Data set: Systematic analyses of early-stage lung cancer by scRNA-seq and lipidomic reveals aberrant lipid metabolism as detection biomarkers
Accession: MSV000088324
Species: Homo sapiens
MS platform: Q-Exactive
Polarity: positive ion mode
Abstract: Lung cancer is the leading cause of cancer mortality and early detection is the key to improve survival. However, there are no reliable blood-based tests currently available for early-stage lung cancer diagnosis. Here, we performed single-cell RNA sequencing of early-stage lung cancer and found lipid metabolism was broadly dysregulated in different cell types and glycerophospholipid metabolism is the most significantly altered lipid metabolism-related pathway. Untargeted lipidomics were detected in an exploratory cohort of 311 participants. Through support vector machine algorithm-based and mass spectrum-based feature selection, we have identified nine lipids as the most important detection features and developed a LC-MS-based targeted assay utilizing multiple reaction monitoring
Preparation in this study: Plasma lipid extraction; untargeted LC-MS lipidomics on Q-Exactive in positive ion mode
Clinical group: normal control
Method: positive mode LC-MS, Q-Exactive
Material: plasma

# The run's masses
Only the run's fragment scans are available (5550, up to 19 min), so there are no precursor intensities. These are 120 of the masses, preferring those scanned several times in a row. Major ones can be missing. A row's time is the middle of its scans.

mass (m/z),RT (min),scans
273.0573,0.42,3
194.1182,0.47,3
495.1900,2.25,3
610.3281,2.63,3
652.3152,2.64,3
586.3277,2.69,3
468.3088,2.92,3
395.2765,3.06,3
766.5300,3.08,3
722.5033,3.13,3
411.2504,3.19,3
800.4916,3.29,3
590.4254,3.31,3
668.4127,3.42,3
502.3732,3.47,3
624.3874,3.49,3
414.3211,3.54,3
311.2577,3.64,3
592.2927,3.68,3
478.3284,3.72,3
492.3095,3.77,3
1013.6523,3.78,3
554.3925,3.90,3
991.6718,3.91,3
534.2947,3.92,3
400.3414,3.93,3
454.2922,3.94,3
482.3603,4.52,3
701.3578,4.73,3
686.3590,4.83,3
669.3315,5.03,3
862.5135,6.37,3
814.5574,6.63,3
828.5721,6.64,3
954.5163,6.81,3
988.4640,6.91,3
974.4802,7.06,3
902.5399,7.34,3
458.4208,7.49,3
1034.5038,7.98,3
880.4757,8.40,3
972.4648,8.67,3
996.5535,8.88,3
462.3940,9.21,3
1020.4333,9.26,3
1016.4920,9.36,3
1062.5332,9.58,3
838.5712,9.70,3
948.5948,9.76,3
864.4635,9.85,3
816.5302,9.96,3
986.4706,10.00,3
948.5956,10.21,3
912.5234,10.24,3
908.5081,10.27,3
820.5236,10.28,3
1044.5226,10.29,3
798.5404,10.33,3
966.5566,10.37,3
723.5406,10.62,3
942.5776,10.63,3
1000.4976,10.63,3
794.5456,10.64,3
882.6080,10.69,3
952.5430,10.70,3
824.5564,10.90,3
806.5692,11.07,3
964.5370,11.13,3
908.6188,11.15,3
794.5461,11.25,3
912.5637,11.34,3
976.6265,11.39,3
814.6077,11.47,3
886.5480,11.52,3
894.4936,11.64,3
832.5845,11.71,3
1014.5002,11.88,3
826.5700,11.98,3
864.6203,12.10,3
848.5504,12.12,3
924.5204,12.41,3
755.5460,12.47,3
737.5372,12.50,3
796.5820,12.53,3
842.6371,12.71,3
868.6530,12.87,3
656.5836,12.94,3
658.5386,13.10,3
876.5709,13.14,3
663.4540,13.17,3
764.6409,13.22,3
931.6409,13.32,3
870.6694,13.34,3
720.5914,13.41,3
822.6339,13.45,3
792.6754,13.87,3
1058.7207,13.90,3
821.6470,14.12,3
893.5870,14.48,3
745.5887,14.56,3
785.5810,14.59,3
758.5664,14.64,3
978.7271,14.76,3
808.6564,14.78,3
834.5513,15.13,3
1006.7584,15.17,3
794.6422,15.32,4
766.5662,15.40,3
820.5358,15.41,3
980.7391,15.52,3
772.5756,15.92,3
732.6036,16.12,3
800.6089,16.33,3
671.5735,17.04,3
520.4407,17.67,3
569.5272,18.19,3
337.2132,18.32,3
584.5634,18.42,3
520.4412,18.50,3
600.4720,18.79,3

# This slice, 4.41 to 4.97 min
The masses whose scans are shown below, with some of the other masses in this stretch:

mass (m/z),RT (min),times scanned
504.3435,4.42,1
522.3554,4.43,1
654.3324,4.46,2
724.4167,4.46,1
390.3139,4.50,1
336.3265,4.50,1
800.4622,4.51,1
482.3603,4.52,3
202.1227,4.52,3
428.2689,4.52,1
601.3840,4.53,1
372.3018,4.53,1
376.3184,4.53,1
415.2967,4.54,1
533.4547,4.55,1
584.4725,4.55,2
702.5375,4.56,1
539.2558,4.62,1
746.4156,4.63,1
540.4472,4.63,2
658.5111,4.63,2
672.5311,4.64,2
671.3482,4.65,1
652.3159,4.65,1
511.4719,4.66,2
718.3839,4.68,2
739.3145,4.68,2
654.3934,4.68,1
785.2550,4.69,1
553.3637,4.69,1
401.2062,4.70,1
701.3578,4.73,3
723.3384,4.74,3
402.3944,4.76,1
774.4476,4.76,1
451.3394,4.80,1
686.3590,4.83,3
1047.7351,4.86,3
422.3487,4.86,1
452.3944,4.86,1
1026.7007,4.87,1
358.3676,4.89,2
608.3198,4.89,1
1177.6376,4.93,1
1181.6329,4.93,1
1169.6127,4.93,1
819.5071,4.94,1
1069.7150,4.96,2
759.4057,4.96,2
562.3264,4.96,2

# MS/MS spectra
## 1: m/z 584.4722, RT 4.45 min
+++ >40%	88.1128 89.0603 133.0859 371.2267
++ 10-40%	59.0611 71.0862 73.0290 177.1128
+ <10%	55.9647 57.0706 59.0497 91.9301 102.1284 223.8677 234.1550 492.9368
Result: Composition C30H66NO9+; not identified further. (p = 0.91) Likely class: Organooxygen compounds. This scan alone may not settle the call.

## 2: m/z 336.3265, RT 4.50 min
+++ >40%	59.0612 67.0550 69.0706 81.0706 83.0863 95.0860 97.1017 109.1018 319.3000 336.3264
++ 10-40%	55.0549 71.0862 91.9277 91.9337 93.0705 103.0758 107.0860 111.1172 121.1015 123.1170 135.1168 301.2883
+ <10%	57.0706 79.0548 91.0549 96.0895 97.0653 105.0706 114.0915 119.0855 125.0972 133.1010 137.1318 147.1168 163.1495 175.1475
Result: Mass differences fit NH3 to 319.3000. Composition C22H42NO+; not identified further. This scan alone may not settle the call. (p = 0.97)

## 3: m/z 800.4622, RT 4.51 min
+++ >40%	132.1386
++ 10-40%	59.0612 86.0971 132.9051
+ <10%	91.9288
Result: Small ions: 132.1386 C7H18NO+, 86.0971 C5H12N+, 59.0612 C2H7N2+. No confident formula. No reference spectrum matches.

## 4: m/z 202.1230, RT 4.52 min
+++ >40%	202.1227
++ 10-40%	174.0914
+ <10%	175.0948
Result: Mass differences fit C2H4 to 174.0914. Tentatively 6-ethoxy-2,4-dimethylquinoline, CCOc1ccc2nc(C)cc(C)c2c1 (C13H15NO, [M+H]+). (p = 0.67). Likely class: Quinolines and derivatives.
Structure candidates for C13H15NO [M+H]+, most likely first: 6-ethoxy-2,4-dimethylquinoline, CCOc1ccc2nc(C)cc(C)c2c1 0.67; other 0.33

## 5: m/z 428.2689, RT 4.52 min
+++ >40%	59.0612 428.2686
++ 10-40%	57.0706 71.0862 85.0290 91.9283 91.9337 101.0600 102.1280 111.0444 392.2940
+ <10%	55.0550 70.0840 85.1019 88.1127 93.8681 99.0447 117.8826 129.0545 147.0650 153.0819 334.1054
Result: Mass differences fit HCl to 392.2940. Small ions: 102.1280 C6H16N+, 85.0290 C4H5O2+, 71.0862 C5H11+, 59.0612 C2H7N2+, 57.0706 C4H9+. No confident formula. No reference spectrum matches.

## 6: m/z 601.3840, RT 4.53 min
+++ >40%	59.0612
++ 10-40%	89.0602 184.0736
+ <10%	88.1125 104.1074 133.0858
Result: Small ions: 104.1074 C5H14NO+, 89.0602 C4H9O2+, 88.1125 C5H14N+, 59.0612 C2H7N2+. No confident formula. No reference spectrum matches.

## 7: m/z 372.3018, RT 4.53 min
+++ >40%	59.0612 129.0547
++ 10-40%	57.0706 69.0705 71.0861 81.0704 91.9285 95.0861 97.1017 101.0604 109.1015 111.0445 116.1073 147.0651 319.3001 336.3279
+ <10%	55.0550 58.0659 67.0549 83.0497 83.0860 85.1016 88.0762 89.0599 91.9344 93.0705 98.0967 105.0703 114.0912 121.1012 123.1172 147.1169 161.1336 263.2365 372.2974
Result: Mass differences fit HCl to 336.3279. Small ions: 97.1017 C7H13+, 95.0861 C7H11+, 81.0704 C6H9+, 69.0705 C5H9+, 59.0612 C2H7N2+. No confident formula. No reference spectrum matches.

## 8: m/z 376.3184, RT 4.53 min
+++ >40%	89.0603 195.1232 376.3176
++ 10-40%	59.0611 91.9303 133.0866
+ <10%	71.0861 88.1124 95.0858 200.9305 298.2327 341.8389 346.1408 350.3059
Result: Small ions: 95.0858 C7H11+, 89.0603 C4H9O2+, 88.1124 C5H14N+, 71.0861 C5H11+, 59.0611 C2H7N2+. No confident formula. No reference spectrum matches.

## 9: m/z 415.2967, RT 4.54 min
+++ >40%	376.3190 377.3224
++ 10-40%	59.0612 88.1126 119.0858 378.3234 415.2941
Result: Small ions: 119.0858 C9H11+, 88.1126 C5H14N+, 59.0612 C2H7N2+. No confident formula. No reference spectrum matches.

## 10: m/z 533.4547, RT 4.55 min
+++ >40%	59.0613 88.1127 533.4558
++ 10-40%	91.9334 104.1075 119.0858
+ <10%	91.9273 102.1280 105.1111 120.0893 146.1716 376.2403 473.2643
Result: Composition C32H62NaO4+; not identified further. Another ion of the same compound would help confirm this. Some main peaks are unassigned, so the spectrum may be mixed.

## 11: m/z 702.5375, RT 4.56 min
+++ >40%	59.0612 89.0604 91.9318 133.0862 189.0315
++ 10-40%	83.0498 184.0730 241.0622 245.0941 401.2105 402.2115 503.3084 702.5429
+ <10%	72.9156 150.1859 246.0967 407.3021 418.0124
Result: Small ions: 89.0604 C4H9O2+, 59.0612 C2H7N2+. No confident formula. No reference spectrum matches.

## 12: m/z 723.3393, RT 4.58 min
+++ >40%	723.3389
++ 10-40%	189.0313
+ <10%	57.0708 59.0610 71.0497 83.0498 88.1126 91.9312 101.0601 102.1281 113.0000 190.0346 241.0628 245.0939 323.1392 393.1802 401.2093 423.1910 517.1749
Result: Likely formula C35H58O10P2 ([M+Na]+, ion C35H58NaO10P2+). Another ion of the same compound would help confirm this. (p = 0.70)

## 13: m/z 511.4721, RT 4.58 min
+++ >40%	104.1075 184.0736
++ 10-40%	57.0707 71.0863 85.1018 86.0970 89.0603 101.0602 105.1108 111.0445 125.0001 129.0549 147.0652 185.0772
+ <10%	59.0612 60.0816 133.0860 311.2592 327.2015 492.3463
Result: Small ions: 104.1075 C5H14NO+, 86.0970 C5H12N+, 85.1018 C6H13+, 71.0863 C5H11+, 57.0707 C4H9+. No confident formula. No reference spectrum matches.

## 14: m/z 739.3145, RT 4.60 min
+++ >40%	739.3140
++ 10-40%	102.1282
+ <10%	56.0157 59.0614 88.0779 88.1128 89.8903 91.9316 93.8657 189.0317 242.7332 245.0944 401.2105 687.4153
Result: Appears at about the same time as scan 12, and together they fit one molecule, C35H58O10P2, as [M+Na]+ there and [M+K]+ here. So this ion is probably C35H58KO10P2+.

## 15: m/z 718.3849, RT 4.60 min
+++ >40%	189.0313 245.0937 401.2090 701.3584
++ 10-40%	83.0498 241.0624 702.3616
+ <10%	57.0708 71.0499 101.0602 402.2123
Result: Appears at about the same time as scan 12, and the two masses fit one molecule, C35H58O10P2, as [M+Na]+ there and [M+NH4]+ here. So this ion is probably C35H62NO10P2+.
Structure candidates for C35H58O10P2 [M+NH4]+, most likely first: COP(=O)(OCC(CO)(CO)COP(=O)(OC)Oc1ccc(C(C)(C)C)cc1C(C)(C)C)Oc1ccc(C(C)(C)C)cc1C(C)(C)C (in silico) 0.13; other 0.87

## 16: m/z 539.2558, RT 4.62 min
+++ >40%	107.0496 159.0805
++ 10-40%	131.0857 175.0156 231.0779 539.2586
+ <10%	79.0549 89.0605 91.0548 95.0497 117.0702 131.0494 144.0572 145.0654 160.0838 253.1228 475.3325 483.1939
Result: Small ions: 131.0857 C10H11+, 117.0702 C9H9+, 91.0548 C7H7+, 89.0605 C4H9O2+. No confident formula. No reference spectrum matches.

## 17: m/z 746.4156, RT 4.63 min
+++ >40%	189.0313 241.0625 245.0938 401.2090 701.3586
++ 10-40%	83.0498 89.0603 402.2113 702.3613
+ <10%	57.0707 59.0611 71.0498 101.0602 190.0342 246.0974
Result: Mass differences fit C2H7N to 701.3586. Small ions: 89.0603 C4H9O2+, 57.0707 C4H9+. No confident formula. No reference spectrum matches.

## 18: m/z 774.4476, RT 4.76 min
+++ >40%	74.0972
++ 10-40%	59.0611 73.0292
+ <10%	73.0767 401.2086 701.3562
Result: Small ions: 74.0972 C4H12N+, 73.0767 C3H9N2+, 73.0292 C3H5O2+, 59.0611 C2H7N2+. No confident formula. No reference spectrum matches.

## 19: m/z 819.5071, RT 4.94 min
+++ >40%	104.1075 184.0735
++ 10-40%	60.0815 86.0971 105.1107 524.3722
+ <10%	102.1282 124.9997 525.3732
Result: Small ions: 104.1075 C5H14NO+, 102.1282 C6H16N+, 86.0971 C5H12N+, 60.0815 C3H10N+. No confident formula. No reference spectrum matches.

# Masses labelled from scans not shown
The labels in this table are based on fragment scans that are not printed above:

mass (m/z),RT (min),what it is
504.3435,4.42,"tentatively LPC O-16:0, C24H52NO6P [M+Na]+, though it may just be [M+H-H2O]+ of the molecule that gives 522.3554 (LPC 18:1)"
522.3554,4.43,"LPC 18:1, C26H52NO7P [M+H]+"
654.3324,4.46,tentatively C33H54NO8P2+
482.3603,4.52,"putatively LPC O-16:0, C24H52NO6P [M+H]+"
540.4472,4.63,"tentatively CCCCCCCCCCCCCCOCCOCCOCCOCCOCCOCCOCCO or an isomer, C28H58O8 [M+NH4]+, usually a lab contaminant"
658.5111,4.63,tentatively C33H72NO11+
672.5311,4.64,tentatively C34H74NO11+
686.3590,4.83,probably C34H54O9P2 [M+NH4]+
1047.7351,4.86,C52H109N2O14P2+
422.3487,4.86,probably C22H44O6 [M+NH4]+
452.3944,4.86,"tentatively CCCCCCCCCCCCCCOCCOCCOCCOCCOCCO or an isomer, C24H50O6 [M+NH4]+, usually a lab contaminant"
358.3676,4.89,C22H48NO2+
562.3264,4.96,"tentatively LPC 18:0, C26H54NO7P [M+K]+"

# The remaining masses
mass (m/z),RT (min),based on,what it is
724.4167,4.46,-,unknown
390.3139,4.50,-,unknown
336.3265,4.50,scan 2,probably C22H42NO+
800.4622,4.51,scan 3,unknown
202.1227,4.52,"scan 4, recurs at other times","tentatively 6-ethoxy-2,4-dimethylquinoline, C13H15NO [M+H]+ (perhaps background, or a peak's tail)"
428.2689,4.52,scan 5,unknown
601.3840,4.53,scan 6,unknown
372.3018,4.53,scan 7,unknown
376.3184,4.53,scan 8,unknown
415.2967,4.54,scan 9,unknown
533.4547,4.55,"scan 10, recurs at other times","probably C32H62NaO4+ (the spectrum may be mixed) (perhaps background, or a peak's tail)"
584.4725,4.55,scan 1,probably C30H66NO9+
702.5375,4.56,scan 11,unknown
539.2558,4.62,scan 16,unknown
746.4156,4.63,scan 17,unknown
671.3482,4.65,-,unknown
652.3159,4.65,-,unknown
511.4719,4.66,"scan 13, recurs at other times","unknown (perhaps background, or a peak's tail)"
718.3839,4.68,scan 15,probably C35H58O10P2 [M+NH4]+
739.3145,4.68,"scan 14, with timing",probably [M+K]+ of the molecule that gives 718.3839 (C35H58O10P2)
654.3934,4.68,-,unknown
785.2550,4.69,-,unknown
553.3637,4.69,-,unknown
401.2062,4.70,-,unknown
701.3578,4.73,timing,probably [M+H]+ of the molecule that gives 718.3839 (C35H58O10P2)
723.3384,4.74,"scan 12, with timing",probably [M+Na]+ of the molecule that gives 718.3839 (C35H58O10P2)
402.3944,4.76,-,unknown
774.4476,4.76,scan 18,unknown
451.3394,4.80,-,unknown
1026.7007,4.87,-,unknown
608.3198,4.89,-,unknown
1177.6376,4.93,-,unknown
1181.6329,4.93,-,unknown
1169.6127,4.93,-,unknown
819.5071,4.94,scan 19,unknown
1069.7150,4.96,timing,probably [2M+Na]+ of the molecule that gives 562.3264 (tentatively LPC 18:0)
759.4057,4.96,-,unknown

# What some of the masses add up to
- At 4.68 min, 4 masses probably come from one molecule, C35H58O10P2: 718.3839 [M+NH4]+, 701.3578 [M+H]+, 723.3384 [M+Na]+ and 739.3145 [M+K]+.
- At 4.96 min, 2 masses probably come from one molecule, tentatively LPC 18:0 (C26H54NO7P): 562.3264 [M+K]+ and 1069.7150 [2M+Na]+.